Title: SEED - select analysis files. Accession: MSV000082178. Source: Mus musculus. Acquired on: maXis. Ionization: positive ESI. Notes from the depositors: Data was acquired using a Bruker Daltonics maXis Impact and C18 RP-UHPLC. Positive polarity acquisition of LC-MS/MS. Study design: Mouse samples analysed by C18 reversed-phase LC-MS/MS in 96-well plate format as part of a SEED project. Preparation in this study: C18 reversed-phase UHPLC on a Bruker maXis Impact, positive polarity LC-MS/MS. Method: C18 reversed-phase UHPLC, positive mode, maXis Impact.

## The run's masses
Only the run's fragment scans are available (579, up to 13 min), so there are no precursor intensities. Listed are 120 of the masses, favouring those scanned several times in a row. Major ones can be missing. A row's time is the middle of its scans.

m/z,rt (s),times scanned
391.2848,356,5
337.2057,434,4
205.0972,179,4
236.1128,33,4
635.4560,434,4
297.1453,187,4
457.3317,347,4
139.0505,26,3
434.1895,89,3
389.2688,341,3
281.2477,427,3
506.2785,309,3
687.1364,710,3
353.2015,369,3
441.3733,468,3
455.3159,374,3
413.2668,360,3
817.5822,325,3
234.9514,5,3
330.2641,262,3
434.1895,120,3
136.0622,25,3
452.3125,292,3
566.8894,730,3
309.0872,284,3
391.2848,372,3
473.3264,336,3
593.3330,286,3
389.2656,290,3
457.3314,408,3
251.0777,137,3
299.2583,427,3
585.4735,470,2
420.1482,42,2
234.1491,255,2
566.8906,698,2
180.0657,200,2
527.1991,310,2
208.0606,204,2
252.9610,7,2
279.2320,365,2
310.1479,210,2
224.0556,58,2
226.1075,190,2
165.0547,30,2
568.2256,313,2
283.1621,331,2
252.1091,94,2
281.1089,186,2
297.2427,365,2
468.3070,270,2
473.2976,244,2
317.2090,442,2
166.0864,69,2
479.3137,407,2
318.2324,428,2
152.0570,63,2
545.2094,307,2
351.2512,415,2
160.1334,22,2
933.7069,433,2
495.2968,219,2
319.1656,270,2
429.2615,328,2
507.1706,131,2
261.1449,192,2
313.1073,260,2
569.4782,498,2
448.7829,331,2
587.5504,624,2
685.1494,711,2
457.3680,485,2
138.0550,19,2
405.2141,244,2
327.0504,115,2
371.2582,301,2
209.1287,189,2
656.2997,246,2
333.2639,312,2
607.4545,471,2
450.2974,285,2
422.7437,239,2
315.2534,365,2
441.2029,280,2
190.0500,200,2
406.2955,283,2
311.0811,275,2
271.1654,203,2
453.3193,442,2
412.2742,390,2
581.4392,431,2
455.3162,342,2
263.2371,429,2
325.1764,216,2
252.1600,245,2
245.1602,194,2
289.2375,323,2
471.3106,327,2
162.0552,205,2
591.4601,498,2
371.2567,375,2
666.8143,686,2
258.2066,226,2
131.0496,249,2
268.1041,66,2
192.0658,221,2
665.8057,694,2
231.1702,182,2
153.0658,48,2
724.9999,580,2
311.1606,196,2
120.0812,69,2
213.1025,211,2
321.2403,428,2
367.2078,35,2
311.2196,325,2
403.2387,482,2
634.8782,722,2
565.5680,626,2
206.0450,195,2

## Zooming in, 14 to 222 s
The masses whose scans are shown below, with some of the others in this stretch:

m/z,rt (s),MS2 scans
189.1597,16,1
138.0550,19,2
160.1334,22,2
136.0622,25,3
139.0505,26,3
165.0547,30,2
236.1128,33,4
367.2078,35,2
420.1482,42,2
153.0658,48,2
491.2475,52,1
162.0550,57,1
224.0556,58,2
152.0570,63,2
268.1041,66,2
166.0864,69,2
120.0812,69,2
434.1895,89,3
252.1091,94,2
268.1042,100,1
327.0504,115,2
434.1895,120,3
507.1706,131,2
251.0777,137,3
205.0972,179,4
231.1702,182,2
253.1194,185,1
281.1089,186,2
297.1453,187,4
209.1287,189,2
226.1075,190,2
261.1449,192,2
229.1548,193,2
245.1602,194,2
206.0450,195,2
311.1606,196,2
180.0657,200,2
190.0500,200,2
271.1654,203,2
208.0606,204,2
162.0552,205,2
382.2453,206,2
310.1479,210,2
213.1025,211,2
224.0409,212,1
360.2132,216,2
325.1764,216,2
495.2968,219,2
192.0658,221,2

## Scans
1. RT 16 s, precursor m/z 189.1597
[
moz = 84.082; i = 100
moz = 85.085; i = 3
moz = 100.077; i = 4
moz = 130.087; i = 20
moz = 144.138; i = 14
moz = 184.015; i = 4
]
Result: The ion is C9H21N2O2+. A better scan would help confirm this.

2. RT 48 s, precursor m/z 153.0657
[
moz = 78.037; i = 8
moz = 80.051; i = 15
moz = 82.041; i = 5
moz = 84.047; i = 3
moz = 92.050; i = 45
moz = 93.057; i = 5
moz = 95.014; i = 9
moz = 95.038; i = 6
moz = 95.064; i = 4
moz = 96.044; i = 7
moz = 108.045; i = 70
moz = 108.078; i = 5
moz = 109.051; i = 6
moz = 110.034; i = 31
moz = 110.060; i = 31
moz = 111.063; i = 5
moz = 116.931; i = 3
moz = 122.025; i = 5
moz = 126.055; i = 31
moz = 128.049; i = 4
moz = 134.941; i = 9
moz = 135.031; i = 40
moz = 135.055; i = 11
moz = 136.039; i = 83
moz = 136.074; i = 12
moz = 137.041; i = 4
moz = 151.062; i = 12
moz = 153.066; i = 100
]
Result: Mass differences fit NH3 to 136.039, HCN to 126.055, HNCO to 110.060, CH3NO to 108.045. Small ions: 136.039 C7H6NO2+, 126.055 C6H8NO2+.

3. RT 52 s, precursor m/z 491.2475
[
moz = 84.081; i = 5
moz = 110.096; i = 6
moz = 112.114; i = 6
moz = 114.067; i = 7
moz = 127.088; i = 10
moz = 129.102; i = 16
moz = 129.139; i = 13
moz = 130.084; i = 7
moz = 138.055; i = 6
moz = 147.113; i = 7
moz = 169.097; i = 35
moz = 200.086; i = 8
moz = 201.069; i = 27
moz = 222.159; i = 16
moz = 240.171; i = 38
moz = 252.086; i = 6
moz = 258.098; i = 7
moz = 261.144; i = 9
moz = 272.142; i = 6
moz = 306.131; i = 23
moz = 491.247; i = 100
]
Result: Small ions: 147.113 C6H15N2O2+, 129.139 C7H17N2+, 129.102 C6H13N2O+, 114.067 C4H8N3O+, 110.096 C7H12N+, 84.081 C5H10N+.

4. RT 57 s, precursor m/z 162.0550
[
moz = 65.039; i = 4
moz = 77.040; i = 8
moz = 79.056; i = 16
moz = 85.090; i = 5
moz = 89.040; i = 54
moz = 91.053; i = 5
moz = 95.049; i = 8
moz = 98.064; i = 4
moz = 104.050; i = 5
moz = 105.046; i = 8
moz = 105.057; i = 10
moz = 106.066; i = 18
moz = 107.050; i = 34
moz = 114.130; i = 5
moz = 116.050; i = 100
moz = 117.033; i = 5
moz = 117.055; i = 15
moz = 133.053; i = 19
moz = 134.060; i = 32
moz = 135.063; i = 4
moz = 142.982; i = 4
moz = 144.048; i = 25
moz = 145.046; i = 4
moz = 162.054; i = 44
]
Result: The ion is C9H8NO2+. A better scan would help confirm this. Estimated probability 0.98.
Fragment ions: 95.049 C6H7O+ (C3HNO lost) | 104.050 C7H6N+ (C2H2O2 lost) | 106.066 C7H8N+ (C2O2 lost) | 107.050 C7H7O+ (C2HNO lost) | 116.050 C8H6N+ (CH2O2 lost) | 117.033 C8H5O+ (CH3NO lost) | 133.053 C8H7NO+• | 134.060 C8H8NO+ (CO lost) | 162.054 precursor

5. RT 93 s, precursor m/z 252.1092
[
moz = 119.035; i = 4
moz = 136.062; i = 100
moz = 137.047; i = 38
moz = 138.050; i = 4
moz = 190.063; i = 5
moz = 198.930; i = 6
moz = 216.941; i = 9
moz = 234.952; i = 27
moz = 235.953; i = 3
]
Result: [M+H]+ of C10H13N5O3; best candidate, uncertain: Deoxyadenosine, Nc1ncnc2c1ncn2C1CC(O)C(CO)O1. Estimated probability 0.62.
Fragment ions: 136.062 C5H6N5+ (C5H8O3 lost) | 137.047 C5H5N4O+ (C5H9NO2 lost)
Structure candidates for C10H13N5O3 [M+H]+, most likely first: Deoxyadenosine, Nc1ncnc2c1ncn2C1CC(O)C(CO)O1 0.62 | cordycepin, Nc1ncnc2c1ncn2C1OC(CO)CC1O 0.05 | 5'-deoxyadenosine, CC1OC(n2cnc3c(N)ncnc32)C(O)C1O 0.04 | none of these 0.29

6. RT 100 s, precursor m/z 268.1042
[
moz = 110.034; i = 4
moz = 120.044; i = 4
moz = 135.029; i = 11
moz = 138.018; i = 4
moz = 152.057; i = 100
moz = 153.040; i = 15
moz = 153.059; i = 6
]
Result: [M+H]+ of C10H13N5O4; best candidate, uncertain: 2'-Deoxyguanosine, N=c1nc(O)c2ncn(C3CC(O)C(CO)O3)c2[nH]1. Estimated probability 0.55. Likely class: Purine nucleosides. A better scan would help confirm this.
Fragment ions: 135.029 C5H3N4O+ (C5H11NO3 lost) | 152.057 C5H6N5O+ (C5H8O3 lost)
Structure candidates for C10H13N5O4 [M+H]+, most likely first: 2'-Deoxyguanosine, N=c1nc(O)c2ncn(C3CC(O)C(CO)O3)c2[nH]1 0.55 | Nc1nc(=O)c2ncn(C3OC(CO)CC3O)c2[nH]1 0.03 | none of these 0.42

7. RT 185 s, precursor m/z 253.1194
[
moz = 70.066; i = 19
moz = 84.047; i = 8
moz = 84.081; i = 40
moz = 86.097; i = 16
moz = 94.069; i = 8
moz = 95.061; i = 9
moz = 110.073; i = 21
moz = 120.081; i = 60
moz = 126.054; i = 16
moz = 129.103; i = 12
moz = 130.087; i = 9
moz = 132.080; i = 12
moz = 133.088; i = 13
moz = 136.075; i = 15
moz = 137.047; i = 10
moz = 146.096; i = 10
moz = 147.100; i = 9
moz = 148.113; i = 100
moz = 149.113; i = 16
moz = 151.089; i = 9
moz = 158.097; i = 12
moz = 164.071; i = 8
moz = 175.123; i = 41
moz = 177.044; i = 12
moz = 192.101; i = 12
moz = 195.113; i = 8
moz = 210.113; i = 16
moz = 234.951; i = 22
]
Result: Small ions: 148.113 C10H14N+, 146.096 C10H12N+, 129.103 C6H13N2O+, 120.081 C8H10N+, 86.097 C5H12N+, 84.081 C5H10N+. Possible markers: 120.081 (phenylalanine immonium), 86.097 (leucine or isoleucine immonium), 84.081 (lysine or pipecolate immonium).

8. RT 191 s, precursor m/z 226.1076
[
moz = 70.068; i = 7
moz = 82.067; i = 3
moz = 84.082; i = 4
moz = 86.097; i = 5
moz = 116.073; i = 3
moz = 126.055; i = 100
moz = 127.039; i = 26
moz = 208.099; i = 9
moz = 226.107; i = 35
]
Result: Likely formula C11H15NO4 ([M+H]+, ion C11H16NO4+). A better scan would help confirm this. Estimated probability 0.72.
Fragment ions: 86.097 C5H12N+ (C6H4O4 lost) | 126.055 C6H8NO2+ (C5H8O2 lost) | 127.039 C6H7O3+ (C5H9NO lost) | 226.107 precursor
Structure candidates for C11H15NO4 [M+H]+, most likely first: Cc1c(O)c(=O)ccn1C1CCC(CO)O1 0.04 | ethyl 3-(3-hydroxy-2-methyl-4-oxo-1-pyridinyl)propanoate, CCOC(=O)CCn1ccc(=O)c(O)c1C 0.04 | Cc1cn(C2CCC(CO)O2)c(=O)cc1O 0.03 | none of these 0.89

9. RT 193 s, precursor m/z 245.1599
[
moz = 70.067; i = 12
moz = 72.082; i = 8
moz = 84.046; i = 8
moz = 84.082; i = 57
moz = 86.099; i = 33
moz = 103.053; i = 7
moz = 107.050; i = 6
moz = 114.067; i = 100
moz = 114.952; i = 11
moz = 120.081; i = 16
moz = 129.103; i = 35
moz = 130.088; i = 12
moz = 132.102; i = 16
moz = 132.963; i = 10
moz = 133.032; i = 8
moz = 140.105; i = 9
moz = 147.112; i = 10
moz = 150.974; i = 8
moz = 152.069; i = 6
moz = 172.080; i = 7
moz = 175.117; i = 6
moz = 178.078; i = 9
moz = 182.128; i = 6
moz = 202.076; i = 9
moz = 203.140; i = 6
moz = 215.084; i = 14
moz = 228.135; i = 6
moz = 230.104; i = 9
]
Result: Likely formula C10H20N4O3 ([M+H]+, ion C10H21N4O3+). A better scan would help confirm this. Estimated probability 0.70.
Fragment ions: 84.082 C5H10N+ (C5H11N3O3 lost) | 114.067 C4H8N3O+ (C6H13NO2 lost) | 120.081 C8H10N+ | 129.103 C6H13N2O+ (C4H8N2O2 lost) | 132.102 C6H14NO2+ (C4H7N3O lost) | 203.140 C9H19N2O3+ (CH2N2 lost) | 228.135 C10H18N3O3+ (NH3 lost)
Structure candidates for C10H20N4O3 [M+H]+, most likely first: CCC(C)C(NC(=O)CN(C)C(=N)N)C(=O)O 0.06 | CC(C)CC(NC(=O)CN(C)C(=N)N)C(=O)O 0.05 | none of these 0.89

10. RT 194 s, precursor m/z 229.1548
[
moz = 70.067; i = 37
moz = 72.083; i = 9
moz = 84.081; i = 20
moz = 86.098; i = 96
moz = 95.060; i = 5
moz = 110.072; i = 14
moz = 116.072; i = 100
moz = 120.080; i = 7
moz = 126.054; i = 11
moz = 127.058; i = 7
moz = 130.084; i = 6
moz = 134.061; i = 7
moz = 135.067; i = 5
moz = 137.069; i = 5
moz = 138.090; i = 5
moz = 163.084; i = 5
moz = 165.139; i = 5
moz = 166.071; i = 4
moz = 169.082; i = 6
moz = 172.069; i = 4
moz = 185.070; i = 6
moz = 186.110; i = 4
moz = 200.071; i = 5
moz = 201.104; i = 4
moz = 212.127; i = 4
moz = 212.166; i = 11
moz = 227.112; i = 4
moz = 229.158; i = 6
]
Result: Likely formula C11H20N2O3 ([M+H]+, ion C11H21N2O3+).

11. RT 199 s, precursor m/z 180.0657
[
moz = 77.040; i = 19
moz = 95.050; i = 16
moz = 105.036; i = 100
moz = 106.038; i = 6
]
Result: The ion is C9H10NO3+. A better scan would help confirm this. Much of the strong signal is not assigned to this ion.

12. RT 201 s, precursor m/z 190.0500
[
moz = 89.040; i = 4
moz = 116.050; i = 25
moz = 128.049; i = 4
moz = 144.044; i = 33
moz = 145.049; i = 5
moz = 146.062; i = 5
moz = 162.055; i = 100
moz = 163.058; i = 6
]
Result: [M+H]+ of C10H7NO3, probably Kynurenic acid, O=C(O)c1cc(=O)c2ccccc2[nH]1. Estimated probability 0.79. Likely class: Quinolines and derivatives.
Fragment ions: 116.050 C8H6N+ (C2H2O3 lost) | 128.049 C9H6N+ (CH2O3 lost) | 144.044 C9H6NO+ (CH2O2 lost) | 162.055 C9H8NO2+ (CO lost)
Structure candidates for C10H7NO3 [M+H]+, most likely first: Kynurenic acid, O=C(O)c1cc(=O)c2ccccc2[nH]1 0.79 | 8-hydroxy-2-quinolinecarboxylic acid, O=C(O)c1ccc2cccc(O)c2n1 0.05 | none of these 0.16

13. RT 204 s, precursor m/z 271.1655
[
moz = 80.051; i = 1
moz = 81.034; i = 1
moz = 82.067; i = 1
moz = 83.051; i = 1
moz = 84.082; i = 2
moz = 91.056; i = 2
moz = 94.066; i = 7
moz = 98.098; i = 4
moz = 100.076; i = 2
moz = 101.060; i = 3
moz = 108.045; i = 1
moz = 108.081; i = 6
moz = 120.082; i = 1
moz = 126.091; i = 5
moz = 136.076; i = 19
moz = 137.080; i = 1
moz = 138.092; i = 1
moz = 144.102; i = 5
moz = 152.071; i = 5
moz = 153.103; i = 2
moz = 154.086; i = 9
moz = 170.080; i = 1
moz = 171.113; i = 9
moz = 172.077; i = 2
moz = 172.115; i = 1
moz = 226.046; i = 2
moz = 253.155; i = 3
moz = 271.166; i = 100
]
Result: Likely formula C13H22N2O4 ([M+H]+, ion C13H23N2O4+). Estimated probability 0.78.
Fragment ions: 81.034 C5H5O+ (C8H18N2O3 lost) | 94.066 C6H8N+ (C7H15NO4 lost) | 98.098 C6H12N+ (C7H11NO4 lost) | 100.076 C5H10NO+ (C8H13NO3 lost) | 101.060 C5H9O2+ (C8H14N2O2 lost) | 108.045 C6H6NO+ (C7H17NO3 lost) | 108.081 C7H10N+ (C6H13NO4 lost) | 126.091 C7H12NO+ (C6H11NO3 lost) | 136.076 C8H10NO+ (C5H13NO3 lost) | 138.092 C8H12NO+ (C5H11NO3 lost) | 144.102 C7H14NO2+ (C6H9NO2 lost) | 152.071 C8H10NO2+ (C5H13NO2 lost) | 153.103 C8H13N2O+ (C5H10O3 lost) | 154.086 C8H12NO2+ (C5H11NO2 lost) | 171.113 C8H15N2O2+ (C5H8O2 lost) | 253.155 C13H21N2O3+ (H2O lost) | 271.166 precursor
Structure candidates for C13H22N2O4 [M+H]+, most likely first: O=C(O)CCCCN=CCC=NCCCCC(=O)O (in silico) 0.10 | none of these 0.90

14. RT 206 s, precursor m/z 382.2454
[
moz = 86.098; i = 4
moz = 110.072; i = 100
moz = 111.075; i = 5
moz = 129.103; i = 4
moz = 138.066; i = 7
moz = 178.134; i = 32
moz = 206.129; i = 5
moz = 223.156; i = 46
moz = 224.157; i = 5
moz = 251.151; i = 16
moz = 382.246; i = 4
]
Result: Likely formula C18H31N5O4 ([M+H]+, ion C18H32N5O4+). Estimated probability 0.99.
Fragment ions: 110.072 C5H8N3+ | 138.066 C6H8N3O+ | 178.134 C10H16N3+ | 206.129 C11H16N3O+ (C7H16N2O3 lost) | 223.156 C11H19N4O+ (C7H13NO3 lost) | 251.151 C12H19N4O2+ (C6H13NO2 lost) | 382.246 precursor
Structure candidates for C18H31N5O4 [M+H]+, most likely first: CC(C)CC(NC(=O)C(CC(C)C)NC(=O)C(N)Cc1cnc[nH]1)C(=O)O 0.16 | CCC(C)C(NC(=O)C(CC(C)C)NC(=O)C(N)Cc1cnc[nH]1)C(=O)O 0.08 | CCC(C)C(NC(=O)C(NC(=O)C(N)Cc1cnc[nH]1)C(C)CC)C(=O)O 0.08 | CCC(C)C(NC(=O)C(N)Cc1cnc[nH]1)C(=O)NC(CC(C)C)C(=O)O 0.06 | none of these 0.62

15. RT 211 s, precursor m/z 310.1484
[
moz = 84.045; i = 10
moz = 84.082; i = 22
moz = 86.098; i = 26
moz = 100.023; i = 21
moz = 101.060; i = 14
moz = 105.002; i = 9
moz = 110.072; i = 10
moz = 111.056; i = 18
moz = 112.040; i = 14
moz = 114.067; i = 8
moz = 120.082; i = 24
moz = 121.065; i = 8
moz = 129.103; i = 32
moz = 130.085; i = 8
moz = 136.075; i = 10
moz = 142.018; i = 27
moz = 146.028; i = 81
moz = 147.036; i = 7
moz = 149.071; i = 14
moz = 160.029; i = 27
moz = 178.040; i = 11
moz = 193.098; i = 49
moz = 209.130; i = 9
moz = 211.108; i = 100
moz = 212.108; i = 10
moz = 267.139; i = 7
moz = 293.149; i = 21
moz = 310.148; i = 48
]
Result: Small ions: 129.103 C6H13N2O+, 121.065 C8H9O+, 114.067 C4H8N3O+, 111.056 C5H7N2O+, 101.060 C5H9O2+.

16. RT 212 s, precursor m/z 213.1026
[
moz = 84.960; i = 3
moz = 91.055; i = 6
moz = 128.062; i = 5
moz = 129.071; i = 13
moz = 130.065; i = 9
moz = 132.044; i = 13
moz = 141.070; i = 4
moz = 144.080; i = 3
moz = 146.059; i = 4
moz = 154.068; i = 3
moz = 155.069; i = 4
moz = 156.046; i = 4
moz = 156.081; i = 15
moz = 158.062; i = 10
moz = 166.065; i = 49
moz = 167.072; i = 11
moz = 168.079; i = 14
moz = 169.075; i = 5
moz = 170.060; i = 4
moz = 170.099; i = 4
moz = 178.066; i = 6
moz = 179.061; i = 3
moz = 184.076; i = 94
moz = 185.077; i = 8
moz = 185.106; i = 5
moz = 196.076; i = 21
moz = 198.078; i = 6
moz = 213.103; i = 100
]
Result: Mass differences fit NH3 to 196.076. Candidate ion formulas, none certain: C13H13N2O+ 0.97. The first would be C13H12N2O as [M+H]+. Under C13H13N2O+: peaks explained: 196.076 C13H10NO+, 184.076 C12H10NO+, 178.066 C13H8N+, 170.060 C11H8NO+, 166.065 C12H8N+, 156.081 C11H10N+, 156.046 C10H6NO+, 141.070 C11H9+, 132.044 C8H6NO+, 130.065 C9H8N+, 91.055 C7H7+.

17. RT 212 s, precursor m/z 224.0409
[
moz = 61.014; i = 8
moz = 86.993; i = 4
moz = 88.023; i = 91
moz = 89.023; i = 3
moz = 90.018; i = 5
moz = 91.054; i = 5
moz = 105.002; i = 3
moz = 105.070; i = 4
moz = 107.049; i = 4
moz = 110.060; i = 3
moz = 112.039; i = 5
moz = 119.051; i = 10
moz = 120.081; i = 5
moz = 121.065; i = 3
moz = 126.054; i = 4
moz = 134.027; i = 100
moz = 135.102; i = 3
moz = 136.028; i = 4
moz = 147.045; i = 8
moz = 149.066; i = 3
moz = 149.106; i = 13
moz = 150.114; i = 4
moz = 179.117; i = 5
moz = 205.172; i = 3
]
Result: Ion formula probably C7H14NO3S2+. The call may need more than this one scan.

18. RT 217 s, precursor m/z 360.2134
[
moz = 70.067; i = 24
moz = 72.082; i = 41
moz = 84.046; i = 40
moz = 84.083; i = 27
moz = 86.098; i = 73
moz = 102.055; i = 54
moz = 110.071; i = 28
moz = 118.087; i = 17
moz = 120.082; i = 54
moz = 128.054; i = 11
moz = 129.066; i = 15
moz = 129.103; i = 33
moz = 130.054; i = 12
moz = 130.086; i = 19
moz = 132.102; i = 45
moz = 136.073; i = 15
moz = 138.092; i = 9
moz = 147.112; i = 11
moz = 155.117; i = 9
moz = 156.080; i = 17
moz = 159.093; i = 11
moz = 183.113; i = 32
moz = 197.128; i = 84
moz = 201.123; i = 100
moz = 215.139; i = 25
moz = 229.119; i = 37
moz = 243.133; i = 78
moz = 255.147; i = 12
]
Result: The ion is C16H30N3O6+. Estimated probability 0.99.
Fragment ions: 102.055 C4H8NO2+ | 110.071 C5H8N3+ | 118.087 C5H12NO2+ | 120.082 C8H10N+ | 129.066 C5H9N2O2+ | 129.103 C6H13N2O+ | 130.054 C8H6N2+• | 130.086 C6H12NO2+ | 132.102 C6H14NO2+ | 138.092 C8H12NO+ | 147.112 C6H15N2O2+ | 155.117 C8H15N2O+ | 159.093 C10H11N2+ | 183.113 C9H15N2O2+ (C7H15NO4 lost) | 197.128 C10H17N2O2+ (C6H13NO4 lost) | 215.139 C10H19N2O3+ (C6H11NO3 lost) | 229.119 C10H17N2O4+ (C6H13NO2 lost) | 255.147 C13H21NO4+•

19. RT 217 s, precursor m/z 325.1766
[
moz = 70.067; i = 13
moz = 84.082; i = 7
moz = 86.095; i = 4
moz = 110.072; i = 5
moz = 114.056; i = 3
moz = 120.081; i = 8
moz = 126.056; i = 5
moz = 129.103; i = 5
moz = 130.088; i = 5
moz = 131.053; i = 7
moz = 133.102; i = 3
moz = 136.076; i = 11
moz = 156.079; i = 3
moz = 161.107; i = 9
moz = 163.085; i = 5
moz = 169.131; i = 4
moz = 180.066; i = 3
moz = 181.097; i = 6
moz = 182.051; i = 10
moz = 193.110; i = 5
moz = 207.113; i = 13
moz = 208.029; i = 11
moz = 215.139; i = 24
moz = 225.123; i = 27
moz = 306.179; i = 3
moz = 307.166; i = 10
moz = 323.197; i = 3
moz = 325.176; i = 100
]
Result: Mass differences fit H2O to 307.166. Small ions: 161.107 C10H13N2+, 136.076 C8H10NO+, 133.102 C10H13+, 129.103 C6H13N2O+, 126.056 C6H8NO2+, 120.081 C8H10N+, 110.072 C5H8N3+. Possible markers: 136.076 (tyrosine immonium), 120.081 (phenylalanine immonium), 110.072 (histidine immonium).

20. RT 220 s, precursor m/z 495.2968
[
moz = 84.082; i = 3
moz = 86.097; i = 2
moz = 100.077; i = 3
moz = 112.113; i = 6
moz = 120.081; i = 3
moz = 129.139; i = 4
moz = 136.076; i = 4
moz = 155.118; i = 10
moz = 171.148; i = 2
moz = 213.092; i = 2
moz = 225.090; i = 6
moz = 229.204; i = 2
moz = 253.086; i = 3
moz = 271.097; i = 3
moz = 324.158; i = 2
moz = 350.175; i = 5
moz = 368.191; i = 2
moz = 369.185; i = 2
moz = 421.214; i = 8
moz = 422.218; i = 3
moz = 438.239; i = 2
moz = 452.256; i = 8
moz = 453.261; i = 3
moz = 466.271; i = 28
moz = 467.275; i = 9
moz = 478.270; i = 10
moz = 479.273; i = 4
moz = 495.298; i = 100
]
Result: Likely formula C28H38N4O4 ([M+H]+, ion C28H39N4O4+). Estimated probability 0.76.
Fragment ions: 86.097 C5H12N+ | 112.113 C7H14N+ | 120.081 C8H10N+ | 129.139 C7H17N2+ | 136.076 C8H10NO+ | 155.118 C8H15N2O+ | 213.092 C14H13O2+ | 225.090 C13H11N3O+• | 253.086 C16H13O3+ | 271.097 C16H15O4+ | 369.185 C26H25O2+ | 421.214 C25H29N2O4+ (C3H10N2 lost) | 438.239 C25H32N3O4+ (C3H7N lost) | 452.256 C26H34N3O4+ (C2H5N lost) | 466.271 C27H36N3O4+ (CH3N lost) | 478.270 C28H36N3O4+ (NH3 lost) | 495.298 precursor
Structure candidates for C28H38N4O4 [M+H]+, most likely first: O=C1CC2NCCCNCCCCN(CCCN1)C(=O)CCc1ccc(O)c(c1)Oc1ccc2cc1 (in silico) 0.17 | none of these 0.83

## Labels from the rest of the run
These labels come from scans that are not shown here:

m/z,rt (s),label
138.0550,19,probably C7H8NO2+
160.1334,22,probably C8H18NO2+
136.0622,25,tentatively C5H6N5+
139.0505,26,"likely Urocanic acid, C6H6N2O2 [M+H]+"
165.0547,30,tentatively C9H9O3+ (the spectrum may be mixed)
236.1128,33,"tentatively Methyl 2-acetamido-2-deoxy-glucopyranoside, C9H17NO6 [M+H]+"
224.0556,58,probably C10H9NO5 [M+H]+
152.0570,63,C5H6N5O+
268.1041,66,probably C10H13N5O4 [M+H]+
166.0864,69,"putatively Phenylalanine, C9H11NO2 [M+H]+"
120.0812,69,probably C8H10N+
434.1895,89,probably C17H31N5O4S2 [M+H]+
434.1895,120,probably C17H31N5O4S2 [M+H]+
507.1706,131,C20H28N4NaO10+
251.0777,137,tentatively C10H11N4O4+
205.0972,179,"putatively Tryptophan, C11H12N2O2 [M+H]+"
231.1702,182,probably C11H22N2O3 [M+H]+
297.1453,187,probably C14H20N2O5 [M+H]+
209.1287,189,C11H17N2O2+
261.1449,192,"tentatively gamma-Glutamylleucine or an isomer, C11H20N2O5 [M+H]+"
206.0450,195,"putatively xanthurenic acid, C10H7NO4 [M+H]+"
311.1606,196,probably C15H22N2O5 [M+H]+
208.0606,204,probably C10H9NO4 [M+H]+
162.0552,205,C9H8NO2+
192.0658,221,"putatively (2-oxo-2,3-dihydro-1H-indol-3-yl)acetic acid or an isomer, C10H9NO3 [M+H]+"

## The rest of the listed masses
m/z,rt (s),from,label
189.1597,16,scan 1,probably C9H21N2O2+
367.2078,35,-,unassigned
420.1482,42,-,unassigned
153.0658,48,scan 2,unassigned
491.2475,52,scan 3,unassigned
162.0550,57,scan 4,probably C9H8NO2+
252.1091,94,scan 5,"tentatively Deoxyadenosine, C10H13N5O3 [M+H]+"
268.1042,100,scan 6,"tentatively 2'-Deoxyguanosine, C10H13N5O4 [M+H]+"
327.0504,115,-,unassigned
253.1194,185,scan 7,unassigned
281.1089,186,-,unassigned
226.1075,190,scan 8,probably C11H15NO4 [M+H]+
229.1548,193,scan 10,probably C11H20N2O3 [M+H]+
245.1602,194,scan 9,probably C10H20N4O3 [M+H]+
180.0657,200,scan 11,probably C9H10NO3+ (the spectrum may be mixed)
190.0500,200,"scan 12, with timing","likely Kynurenic acid, C10H7NO3 [M+H]+, though it may just be [M+H-H2O]+ of the molecule that gives 208.0606 (C10H9NO4)"
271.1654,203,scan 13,probably C13H22N2O4 [M+H]+
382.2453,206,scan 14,probably C18H31N5O4 [M+H]+
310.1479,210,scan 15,unassigned
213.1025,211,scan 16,unassigned
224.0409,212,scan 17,tentatively C7H14NO3S2+
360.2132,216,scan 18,C16H30N3O6+
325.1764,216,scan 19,unassigned
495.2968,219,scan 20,probably C28H38N4O4 [M+H]+